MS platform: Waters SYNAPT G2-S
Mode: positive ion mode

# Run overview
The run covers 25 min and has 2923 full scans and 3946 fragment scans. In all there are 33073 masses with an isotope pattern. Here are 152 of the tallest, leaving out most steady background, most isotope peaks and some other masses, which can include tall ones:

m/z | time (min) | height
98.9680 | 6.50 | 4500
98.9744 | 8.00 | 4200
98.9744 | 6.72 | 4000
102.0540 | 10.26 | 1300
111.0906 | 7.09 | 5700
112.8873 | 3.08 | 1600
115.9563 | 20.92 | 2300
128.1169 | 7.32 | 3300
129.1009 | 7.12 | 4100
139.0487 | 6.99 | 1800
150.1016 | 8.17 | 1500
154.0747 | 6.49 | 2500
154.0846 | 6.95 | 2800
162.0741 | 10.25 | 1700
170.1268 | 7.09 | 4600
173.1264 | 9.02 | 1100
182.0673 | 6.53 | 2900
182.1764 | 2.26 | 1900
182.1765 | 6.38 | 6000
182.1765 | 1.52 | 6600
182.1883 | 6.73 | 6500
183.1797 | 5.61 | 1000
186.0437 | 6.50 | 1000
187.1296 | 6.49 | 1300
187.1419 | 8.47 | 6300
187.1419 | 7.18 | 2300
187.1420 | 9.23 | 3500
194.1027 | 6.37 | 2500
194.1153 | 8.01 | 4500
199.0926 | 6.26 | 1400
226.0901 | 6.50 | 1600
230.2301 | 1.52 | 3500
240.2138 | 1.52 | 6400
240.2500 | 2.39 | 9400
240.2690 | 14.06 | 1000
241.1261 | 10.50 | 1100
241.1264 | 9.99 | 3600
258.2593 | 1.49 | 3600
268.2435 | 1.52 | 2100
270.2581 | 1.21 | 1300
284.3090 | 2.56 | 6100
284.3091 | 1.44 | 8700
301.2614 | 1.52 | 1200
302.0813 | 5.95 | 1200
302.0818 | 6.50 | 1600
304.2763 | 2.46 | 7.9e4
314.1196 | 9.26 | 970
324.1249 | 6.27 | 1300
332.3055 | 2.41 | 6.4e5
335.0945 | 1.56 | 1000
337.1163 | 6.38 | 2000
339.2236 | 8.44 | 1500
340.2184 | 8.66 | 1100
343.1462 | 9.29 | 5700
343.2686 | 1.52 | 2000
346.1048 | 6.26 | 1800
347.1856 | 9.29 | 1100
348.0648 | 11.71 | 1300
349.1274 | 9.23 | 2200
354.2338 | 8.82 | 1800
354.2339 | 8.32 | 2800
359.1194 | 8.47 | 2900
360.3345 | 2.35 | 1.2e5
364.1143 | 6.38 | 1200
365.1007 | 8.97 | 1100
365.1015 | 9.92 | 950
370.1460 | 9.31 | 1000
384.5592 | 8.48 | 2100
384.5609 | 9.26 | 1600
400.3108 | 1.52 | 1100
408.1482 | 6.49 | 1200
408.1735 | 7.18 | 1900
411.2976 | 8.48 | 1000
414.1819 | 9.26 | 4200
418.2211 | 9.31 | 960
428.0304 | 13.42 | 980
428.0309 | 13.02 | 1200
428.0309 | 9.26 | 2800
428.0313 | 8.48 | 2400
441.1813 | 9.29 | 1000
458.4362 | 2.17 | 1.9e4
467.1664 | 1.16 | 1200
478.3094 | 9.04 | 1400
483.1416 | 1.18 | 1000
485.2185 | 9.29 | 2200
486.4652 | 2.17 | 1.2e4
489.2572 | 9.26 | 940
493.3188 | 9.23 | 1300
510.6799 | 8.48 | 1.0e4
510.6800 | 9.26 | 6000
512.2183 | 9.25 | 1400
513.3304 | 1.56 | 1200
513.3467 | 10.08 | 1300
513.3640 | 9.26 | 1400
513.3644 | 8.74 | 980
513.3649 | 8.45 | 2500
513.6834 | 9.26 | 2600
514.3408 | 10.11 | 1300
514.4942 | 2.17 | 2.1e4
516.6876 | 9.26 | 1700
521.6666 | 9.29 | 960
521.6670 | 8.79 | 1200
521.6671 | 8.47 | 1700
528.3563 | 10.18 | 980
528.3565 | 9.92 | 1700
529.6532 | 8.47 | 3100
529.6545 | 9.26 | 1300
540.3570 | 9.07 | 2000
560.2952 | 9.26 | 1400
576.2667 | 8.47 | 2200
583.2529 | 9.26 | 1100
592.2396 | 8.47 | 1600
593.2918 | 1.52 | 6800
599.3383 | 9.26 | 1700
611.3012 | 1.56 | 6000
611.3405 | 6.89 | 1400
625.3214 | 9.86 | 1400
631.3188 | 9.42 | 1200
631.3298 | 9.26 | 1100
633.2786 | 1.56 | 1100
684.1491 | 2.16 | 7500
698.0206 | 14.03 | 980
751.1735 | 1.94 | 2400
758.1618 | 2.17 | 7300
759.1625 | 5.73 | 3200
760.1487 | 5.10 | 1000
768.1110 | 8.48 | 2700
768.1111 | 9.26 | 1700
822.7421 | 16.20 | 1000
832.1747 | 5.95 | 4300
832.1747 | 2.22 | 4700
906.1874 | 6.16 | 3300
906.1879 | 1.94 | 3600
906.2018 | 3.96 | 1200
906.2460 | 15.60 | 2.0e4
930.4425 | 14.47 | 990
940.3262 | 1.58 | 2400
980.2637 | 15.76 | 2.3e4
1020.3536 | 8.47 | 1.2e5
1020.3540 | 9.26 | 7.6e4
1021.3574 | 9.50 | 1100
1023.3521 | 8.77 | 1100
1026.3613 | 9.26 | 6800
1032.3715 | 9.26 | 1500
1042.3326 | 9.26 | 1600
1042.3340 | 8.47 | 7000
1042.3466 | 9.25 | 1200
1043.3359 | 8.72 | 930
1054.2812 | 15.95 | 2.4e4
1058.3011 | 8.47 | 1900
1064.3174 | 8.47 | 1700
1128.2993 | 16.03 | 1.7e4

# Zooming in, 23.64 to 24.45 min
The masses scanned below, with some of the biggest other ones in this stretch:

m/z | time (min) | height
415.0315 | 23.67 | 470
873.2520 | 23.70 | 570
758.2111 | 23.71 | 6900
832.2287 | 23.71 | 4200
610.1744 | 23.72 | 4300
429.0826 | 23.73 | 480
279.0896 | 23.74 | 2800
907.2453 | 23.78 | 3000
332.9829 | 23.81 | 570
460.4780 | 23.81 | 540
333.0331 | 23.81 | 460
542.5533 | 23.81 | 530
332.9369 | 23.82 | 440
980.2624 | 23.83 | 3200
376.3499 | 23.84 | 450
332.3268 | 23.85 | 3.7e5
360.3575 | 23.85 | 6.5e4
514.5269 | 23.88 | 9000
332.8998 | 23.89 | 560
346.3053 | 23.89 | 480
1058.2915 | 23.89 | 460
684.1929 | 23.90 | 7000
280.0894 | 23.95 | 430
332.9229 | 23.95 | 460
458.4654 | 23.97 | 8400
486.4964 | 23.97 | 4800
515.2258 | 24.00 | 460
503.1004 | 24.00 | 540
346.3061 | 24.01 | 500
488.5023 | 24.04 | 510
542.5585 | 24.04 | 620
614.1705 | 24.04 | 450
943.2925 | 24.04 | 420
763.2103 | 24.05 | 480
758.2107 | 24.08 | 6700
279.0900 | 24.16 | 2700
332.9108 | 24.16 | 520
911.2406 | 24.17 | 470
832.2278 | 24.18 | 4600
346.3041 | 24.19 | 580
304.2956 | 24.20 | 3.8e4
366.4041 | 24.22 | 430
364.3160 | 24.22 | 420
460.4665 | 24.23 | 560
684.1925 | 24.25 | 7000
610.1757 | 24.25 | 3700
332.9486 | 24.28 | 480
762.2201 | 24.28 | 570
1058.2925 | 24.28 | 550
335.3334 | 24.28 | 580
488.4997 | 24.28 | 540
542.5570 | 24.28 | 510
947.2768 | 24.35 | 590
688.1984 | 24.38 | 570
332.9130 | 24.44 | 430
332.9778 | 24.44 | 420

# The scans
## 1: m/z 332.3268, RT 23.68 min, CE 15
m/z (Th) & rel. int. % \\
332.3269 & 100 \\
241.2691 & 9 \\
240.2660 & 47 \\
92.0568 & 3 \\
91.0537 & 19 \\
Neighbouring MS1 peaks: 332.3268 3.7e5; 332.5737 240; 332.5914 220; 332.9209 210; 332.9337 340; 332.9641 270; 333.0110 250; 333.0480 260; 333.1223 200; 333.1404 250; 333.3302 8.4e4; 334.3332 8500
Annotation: Likely Benzyl-dimethyl-tetradecylammonium, CCCCCCCCCCCCCC[N+](C)(C)Cc1ccccc1 or a close isomer (C23H42N, [M]+). A better scan would help confirm this. Confidence 0.90.
Peak assignments:
  91.0537 C7H7+
  240.2660 C16H34N+ (loss of C7H8)
  332.3269 precursor

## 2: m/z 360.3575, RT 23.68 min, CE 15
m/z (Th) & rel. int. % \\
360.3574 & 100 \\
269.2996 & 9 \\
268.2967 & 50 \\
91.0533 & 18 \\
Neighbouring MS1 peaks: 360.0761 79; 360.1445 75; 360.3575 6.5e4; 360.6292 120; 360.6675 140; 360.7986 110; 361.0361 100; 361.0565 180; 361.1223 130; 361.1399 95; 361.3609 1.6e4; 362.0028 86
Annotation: Ranked ion formulas (unconfirmed): C25H46N+ 0.25. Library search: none.

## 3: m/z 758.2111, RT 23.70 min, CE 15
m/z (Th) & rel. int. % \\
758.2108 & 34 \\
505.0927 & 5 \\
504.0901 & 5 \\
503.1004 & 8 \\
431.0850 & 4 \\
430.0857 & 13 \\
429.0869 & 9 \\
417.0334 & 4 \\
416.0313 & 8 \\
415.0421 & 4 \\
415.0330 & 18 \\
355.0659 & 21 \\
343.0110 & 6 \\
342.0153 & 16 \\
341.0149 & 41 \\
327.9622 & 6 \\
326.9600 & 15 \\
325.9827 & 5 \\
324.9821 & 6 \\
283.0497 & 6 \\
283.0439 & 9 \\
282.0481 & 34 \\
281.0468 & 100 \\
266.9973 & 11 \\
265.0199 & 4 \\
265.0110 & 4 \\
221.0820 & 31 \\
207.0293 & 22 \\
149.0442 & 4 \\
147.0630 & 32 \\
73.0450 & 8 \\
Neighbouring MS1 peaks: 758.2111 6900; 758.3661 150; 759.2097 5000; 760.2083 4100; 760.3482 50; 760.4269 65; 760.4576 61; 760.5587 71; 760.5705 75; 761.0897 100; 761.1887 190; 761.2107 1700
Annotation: Reads as siloxane background ion. Confidence 0.95.

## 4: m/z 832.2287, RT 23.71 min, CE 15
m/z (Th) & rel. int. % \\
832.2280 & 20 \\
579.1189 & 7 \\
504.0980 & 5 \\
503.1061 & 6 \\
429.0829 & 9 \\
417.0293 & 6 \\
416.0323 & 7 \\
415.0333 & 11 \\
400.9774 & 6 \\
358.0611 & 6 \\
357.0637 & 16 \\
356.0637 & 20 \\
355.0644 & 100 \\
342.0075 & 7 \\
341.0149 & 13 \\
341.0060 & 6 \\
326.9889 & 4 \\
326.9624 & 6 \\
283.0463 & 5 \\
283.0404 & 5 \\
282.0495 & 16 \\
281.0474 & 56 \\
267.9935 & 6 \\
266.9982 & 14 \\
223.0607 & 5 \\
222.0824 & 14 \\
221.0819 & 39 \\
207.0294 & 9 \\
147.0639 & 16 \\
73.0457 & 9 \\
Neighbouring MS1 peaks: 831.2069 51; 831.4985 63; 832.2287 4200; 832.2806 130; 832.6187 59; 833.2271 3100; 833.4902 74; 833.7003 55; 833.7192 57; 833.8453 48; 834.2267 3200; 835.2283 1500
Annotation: Reads as siloxane background ion. Confidence 0.95.

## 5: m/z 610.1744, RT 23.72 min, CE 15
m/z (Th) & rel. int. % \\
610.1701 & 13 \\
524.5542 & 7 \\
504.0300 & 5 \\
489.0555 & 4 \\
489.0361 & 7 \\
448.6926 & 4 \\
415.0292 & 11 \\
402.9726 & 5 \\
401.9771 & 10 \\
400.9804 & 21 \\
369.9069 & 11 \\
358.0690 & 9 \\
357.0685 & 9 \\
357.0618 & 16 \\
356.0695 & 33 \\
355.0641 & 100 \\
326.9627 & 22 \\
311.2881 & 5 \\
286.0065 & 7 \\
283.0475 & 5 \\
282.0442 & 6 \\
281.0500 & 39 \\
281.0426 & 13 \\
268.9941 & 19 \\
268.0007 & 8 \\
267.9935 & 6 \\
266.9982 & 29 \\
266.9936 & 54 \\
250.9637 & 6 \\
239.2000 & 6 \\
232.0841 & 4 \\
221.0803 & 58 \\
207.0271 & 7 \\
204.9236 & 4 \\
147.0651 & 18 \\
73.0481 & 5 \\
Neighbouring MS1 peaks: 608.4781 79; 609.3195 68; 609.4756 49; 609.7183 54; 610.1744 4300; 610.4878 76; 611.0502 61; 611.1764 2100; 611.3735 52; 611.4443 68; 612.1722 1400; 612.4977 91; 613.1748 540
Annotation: Reads as siloxane background ion. A better scan would help confirm this. Confidence 0.93.

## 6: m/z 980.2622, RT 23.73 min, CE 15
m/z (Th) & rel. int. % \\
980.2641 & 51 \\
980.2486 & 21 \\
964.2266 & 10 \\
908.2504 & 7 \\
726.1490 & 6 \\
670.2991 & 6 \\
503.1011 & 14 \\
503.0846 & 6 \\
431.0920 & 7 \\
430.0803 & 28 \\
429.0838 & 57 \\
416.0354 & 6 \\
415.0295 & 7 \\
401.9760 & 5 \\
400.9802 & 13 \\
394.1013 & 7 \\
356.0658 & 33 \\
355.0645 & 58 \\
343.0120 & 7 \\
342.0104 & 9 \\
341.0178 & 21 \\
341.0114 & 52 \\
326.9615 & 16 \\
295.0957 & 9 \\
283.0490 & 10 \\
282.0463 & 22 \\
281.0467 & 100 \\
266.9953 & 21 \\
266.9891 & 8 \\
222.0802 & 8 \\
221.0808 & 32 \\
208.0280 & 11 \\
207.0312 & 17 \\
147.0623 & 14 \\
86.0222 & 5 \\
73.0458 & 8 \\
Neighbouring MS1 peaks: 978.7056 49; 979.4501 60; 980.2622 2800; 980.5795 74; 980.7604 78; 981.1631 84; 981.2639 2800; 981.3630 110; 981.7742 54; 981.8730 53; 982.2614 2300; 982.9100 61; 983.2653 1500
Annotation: Reads as siloxane background ion. A better scan would help confirm this. Confidence 0.90.

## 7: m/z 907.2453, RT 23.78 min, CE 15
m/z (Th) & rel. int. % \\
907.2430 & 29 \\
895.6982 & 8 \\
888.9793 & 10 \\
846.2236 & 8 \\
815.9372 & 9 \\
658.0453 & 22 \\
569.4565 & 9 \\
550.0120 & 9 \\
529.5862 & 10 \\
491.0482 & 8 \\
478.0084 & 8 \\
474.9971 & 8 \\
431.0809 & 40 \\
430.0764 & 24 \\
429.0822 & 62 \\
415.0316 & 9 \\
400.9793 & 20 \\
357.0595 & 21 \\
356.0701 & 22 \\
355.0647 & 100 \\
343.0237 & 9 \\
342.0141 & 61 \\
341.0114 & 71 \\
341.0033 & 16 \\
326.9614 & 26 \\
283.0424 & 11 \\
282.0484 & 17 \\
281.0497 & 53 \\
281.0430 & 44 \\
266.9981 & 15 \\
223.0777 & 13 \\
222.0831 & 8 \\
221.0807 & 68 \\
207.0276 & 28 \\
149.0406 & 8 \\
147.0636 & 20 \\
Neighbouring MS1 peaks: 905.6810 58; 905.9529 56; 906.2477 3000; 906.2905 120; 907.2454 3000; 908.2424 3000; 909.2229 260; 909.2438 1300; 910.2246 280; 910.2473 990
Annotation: Reads as siloxane background ion. A better scan would help confirm this. Confidence 0.88.

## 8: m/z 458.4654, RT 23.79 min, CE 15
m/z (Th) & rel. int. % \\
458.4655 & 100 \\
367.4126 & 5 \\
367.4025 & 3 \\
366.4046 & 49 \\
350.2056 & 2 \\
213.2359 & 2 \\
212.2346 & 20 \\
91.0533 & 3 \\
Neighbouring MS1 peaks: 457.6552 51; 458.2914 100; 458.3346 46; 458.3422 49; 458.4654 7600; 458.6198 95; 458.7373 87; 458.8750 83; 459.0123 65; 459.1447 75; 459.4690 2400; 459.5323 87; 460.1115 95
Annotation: Ion formula probably C32H60N+. A better scan would help confirm this. Confidence 0.75.
Possible structures for C32H60N [M]+ (probability):
  benzyl-didodecyl-methylazanium, CCCCCCCCCCCC[N+](C)(CCCCCCCCCCCC)Cc1ccccc1: 0.24
  benzyl-dimethyl-tricosylazanium, CCCCCCCCCCCCCCCCCCCCCCC[N+](C)(C)Cc1ccccc1: 0.12
  none of these: 0.64
Peak assignments:
  91.0533 C7H7+
  212.2346 C14H30N+
  366.4046 C25H52N+ (loss of C7H8)
  458.4655 precursor

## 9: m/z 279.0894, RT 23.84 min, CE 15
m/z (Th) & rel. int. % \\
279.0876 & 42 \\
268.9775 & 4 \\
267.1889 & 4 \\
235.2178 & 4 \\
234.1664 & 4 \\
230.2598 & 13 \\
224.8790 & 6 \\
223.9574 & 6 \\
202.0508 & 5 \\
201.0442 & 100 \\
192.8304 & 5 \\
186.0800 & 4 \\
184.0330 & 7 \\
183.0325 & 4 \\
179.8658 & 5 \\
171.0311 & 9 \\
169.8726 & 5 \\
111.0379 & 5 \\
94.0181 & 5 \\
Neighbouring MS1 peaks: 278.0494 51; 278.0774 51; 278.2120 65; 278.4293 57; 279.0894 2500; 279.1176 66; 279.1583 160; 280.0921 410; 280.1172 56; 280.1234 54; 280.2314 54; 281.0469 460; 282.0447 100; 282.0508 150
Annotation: Tentatively Triphenylphosphine oxide, O=P(c1ccccc1)(c1ccccc1)c1ccccc1 (C18H15OP, [M+H]+). A better scan would help confirm this. Confidence 0.70.
Possible structures for C18H15OP [M+H]+ (probability):
  Triphenylphosphine oxide, O=P(c1ccccc1)(c1ccccc1)c1ccccc1: 0.70
  none of these: 0.30
Peak assignments:
  201.0442 C12H10OP+ (loss of C6H6)

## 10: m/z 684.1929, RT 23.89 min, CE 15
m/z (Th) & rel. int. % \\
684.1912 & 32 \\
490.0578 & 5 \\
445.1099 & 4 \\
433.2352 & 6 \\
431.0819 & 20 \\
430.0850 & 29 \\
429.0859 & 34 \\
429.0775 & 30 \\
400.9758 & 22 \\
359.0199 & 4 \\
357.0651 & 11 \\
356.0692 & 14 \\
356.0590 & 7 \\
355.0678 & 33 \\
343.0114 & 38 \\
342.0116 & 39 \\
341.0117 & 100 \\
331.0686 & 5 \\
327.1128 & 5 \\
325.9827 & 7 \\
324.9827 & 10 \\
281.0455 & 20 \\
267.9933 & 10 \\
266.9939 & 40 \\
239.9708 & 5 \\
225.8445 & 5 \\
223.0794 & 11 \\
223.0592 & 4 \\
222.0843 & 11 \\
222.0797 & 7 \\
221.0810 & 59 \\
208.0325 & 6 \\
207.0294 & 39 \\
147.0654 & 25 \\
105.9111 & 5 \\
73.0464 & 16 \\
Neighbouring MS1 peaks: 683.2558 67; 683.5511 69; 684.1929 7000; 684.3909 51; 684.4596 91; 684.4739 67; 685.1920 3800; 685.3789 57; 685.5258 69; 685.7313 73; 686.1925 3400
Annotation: Reads as siloxane background ion. Confidence 0.95.

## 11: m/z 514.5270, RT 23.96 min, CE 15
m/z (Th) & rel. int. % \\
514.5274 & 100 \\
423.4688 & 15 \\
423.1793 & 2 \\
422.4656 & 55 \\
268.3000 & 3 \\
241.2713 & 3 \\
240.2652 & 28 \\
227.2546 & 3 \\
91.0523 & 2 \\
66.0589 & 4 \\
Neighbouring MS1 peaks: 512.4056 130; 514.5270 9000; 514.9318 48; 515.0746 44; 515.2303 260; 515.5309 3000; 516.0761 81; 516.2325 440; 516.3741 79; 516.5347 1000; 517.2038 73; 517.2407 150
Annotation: C36H68N+; most likely C36H68N as [M]+. No structure assigned. Confidence 0.83. Class: Benzene and substituted derivatives. A better scan would help confirm this.
Possible structures for C36H68N [M]+ (probability):
  benzyl-methyl-di(tetradecyl)azanium, CCCCCCCCCCCCCC[N+](C)(CCCCCCCCCCCCCC)Cc1ccccc1: 0.30
  CCCCCCCCCCCCCCC[N+](C)(CCCCCCCCCCCCC)Cc1ccccc1 (in silico): 0.04
  none of these: 0.66
Peak assignments:
  91.0523 C7H7+
  240.2652 C16H34N+
  268.3000 C18H38N+
  422.4656 C29H60N+ (loss of C7H8)
  514.5274 precursor

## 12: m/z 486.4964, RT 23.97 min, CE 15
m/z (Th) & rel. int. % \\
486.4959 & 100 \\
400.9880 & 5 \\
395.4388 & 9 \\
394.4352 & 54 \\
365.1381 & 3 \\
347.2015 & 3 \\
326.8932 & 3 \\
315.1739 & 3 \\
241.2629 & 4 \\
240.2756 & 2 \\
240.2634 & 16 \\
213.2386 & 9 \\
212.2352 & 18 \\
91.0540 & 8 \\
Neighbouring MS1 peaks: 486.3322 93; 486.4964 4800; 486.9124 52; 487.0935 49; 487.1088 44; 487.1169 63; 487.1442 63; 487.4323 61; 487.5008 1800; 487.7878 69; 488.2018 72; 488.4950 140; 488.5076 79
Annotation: C34H64N+; most likely C34H64N as [M]+. No structure assigned. A better scan would help confirm this. Confidence 0.83.
Possible structures for C34H64N [M]+ (probability):
  benzyl-methyl-di(tridecyl)azanium, CCCCCCCCCCCCC[N+](C)(CCCCCCCCCCCCC)Cc1ccccc1: 0.16
  CCCCCCCCCCCCCC[N+](C)(CCCCCCCCCCCC)Cc1ccccc1 (in silico): 0.12
  none of these: 0.72
Peak assignments:
  91.0540 C7H7+
  212.2352 C14H30N+
  394.4352 C27H56N+ (loss of C7H8)
  486.4959 precursor

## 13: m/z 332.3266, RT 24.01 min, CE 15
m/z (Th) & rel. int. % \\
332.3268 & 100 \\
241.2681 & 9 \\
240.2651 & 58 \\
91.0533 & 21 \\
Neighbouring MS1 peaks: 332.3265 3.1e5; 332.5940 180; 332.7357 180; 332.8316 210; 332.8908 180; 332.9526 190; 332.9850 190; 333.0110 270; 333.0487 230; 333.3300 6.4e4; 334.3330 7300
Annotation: Likely Benzyl-dimethyl-tetradecylammonium, CCCCCCCCCCCCCC[N+](C)(C)Cc1ccccc1 or a close isomer (C23H42N, [M]+). A better scan would help confirm this. Confidence 0.90.
Peak assignments:
  91.0533 C7H7+
  240.2651 C16H34N+ (loss of C7H8)
  332.3268 precursor

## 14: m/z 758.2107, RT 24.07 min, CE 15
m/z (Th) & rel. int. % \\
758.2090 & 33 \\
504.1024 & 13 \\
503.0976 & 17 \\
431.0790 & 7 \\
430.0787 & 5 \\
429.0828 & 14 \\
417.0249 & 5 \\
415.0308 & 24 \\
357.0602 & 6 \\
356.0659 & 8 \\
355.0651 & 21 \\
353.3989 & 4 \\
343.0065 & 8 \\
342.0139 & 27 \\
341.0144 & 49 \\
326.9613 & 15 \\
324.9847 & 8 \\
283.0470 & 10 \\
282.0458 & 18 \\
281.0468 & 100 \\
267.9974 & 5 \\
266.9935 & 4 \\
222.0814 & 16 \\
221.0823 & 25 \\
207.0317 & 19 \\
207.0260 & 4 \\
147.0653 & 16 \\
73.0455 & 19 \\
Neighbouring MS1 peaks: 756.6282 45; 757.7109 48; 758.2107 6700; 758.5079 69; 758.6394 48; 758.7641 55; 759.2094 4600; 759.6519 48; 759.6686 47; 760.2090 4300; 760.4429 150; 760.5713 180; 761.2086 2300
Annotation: Reads as siloxane background ion. Confidence 0.95.

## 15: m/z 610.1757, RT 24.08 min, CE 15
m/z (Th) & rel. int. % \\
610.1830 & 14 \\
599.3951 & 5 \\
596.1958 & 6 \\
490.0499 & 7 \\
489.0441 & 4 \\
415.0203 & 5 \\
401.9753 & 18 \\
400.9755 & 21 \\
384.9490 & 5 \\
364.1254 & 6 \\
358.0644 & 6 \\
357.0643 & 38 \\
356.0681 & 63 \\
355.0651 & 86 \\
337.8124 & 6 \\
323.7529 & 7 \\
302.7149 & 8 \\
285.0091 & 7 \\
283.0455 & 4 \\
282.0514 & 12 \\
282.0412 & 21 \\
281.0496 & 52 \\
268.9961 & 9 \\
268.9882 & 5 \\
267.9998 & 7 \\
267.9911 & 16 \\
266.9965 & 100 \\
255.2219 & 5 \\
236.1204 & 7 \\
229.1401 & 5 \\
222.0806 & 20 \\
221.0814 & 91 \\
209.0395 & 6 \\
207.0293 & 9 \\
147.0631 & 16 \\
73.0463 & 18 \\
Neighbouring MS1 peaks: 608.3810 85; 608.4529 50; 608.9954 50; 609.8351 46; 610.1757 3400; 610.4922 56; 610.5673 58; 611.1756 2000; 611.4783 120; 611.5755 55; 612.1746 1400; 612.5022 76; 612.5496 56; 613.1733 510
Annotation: Reads as siloxane background ion. Confidence 0.95.

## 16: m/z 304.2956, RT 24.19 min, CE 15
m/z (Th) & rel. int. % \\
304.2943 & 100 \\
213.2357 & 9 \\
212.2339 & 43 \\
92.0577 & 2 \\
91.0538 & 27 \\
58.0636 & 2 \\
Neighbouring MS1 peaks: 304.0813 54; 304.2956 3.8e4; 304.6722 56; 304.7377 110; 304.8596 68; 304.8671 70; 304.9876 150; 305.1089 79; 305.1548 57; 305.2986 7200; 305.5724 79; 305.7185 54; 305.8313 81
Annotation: Ranked ion formulas (unconfirmed): C16H38N3O2+ 0.33; C21H38N+ 0.27. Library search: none.

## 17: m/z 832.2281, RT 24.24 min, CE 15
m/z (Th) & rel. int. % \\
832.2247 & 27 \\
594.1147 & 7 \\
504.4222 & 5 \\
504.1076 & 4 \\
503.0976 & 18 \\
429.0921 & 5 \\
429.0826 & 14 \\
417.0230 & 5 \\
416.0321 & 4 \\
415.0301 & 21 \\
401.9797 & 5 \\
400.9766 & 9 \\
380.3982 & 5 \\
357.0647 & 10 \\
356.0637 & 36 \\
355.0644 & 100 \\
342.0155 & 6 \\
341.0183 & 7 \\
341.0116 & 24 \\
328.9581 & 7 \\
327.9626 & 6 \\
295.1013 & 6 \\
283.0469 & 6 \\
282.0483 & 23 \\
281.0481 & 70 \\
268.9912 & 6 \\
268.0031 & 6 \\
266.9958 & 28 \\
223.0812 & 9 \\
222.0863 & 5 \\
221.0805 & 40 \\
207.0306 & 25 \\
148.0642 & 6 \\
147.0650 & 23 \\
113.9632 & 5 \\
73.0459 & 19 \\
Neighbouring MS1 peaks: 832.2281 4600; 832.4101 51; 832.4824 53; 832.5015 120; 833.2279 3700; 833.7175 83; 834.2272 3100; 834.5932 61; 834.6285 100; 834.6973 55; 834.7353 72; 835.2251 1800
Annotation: Reads as siloxane background ion. Confidence 0.95.

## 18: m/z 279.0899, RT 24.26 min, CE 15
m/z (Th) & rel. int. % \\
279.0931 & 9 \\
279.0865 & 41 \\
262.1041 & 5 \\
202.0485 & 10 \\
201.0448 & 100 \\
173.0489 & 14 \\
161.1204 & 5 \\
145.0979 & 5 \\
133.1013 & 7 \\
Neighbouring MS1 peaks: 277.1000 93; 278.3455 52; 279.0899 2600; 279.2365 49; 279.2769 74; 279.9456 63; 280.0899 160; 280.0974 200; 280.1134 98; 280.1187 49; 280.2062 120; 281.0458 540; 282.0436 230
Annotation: Likely Triphenylphosphine oxide, O=P(c1ccccc1)(c1ccccc1)c1ccccc1 (C18H15OP, [M+H]+). Confidence 0.72. Class: Benzene and substituted derivatives.
Possible structures for C18H15OP [M+H]+ (probability):
  Triphenylphosphine oxide, O=P(c1ccccc1)(c1ccccc1)c1ccccc1: 0.72
  none of these: 0.28
Peak assignments:
  201.0448 C12H10OP+ from *P(=O)(c1ccccc1)c1ccccc1
  279.0931 precursor

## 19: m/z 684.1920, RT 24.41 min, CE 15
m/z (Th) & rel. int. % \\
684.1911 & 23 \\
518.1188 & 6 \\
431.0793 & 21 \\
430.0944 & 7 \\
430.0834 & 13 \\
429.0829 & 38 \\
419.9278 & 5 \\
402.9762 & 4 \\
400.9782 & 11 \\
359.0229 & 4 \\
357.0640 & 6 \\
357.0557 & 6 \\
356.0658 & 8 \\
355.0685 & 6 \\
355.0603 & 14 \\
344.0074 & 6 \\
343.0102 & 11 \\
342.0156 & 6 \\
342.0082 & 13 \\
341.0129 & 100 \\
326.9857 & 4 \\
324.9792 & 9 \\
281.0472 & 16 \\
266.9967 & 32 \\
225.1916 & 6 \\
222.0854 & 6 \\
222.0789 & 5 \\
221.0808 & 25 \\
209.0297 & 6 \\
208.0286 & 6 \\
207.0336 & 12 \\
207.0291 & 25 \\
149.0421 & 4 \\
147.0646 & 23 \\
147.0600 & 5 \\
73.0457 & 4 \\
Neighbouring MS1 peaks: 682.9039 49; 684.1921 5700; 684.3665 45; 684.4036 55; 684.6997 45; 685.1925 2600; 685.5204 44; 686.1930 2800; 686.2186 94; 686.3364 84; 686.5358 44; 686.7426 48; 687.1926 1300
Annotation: Reads as siloxane background ion. Confidence 0.95.

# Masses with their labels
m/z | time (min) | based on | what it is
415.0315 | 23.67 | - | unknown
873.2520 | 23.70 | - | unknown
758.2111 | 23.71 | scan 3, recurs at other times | probably a siloxane background ion (perhaps background, or a peak's tail)
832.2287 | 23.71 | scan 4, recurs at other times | probably a siloxane background ion (perhaps background, or a peak's tail)
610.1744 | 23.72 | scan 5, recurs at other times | probably a siloxane background ion (perhaps background, or a peak's tail)
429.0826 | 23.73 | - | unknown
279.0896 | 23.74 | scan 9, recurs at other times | tentatively Triphenylphosphine oxide, C18H15OP [M+H]+, usually a lab contaminant (perhaps background, or a peak's tail)
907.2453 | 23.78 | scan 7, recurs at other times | probably a siloxane background ion (perhaps background, or a peak's tail)
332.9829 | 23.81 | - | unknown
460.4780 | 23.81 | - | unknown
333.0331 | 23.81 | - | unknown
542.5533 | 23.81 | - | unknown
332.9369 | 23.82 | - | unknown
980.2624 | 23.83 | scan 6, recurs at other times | probably a siloxane background ion (perhaps background, or a peak's tail)
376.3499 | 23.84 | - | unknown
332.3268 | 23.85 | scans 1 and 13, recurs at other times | likely Benzyl-dimethyl-tetradecylammonium or an isomer, C23H42N [M]+, usually a lab contaminant (perhaps background, or a peak's tail)
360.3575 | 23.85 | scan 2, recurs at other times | unknown (perhaps background, or a peak's tail)
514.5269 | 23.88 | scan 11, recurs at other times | probably C36H68N [M]+ (perhaps background, or a peak's tail)
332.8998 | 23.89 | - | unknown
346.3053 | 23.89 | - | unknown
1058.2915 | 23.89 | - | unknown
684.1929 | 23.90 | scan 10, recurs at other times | probably a siloxane background ion (perhaps background, or a peak's tail)
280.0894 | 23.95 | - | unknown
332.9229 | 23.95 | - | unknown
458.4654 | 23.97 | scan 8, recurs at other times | tentatively C32H60N+ (perhaps background, or a peak's tail)
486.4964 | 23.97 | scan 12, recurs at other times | probably C34H64N [M]+ (perhaps background, or a peak's tail)
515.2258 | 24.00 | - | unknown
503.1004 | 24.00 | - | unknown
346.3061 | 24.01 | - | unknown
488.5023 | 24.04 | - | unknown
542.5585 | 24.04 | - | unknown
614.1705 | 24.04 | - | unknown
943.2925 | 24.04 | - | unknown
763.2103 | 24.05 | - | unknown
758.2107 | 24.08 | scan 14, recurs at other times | probably a siloxane background ion (perhaps background, or a peak's tail)
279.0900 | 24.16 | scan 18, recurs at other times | likely Triphenylphosphine oxide, C18H15OP [M+H]+, usually a lab contaminant (perhaps background, or a peak's tail)
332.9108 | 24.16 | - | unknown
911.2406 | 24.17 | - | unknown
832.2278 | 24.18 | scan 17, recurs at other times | probably a siloxane background ion (perhaps background, or a peak's tail)
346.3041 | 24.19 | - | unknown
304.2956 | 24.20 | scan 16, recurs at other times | unknown (perhaps background, or a peak's tail)
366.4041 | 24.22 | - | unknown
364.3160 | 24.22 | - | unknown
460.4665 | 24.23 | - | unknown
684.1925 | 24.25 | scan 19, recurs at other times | probably a siloxane background ion (perhaps background, or a peak's tail)
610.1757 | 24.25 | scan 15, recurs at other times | probably a siloxane background ion (perhaps background, or a peak's tail)
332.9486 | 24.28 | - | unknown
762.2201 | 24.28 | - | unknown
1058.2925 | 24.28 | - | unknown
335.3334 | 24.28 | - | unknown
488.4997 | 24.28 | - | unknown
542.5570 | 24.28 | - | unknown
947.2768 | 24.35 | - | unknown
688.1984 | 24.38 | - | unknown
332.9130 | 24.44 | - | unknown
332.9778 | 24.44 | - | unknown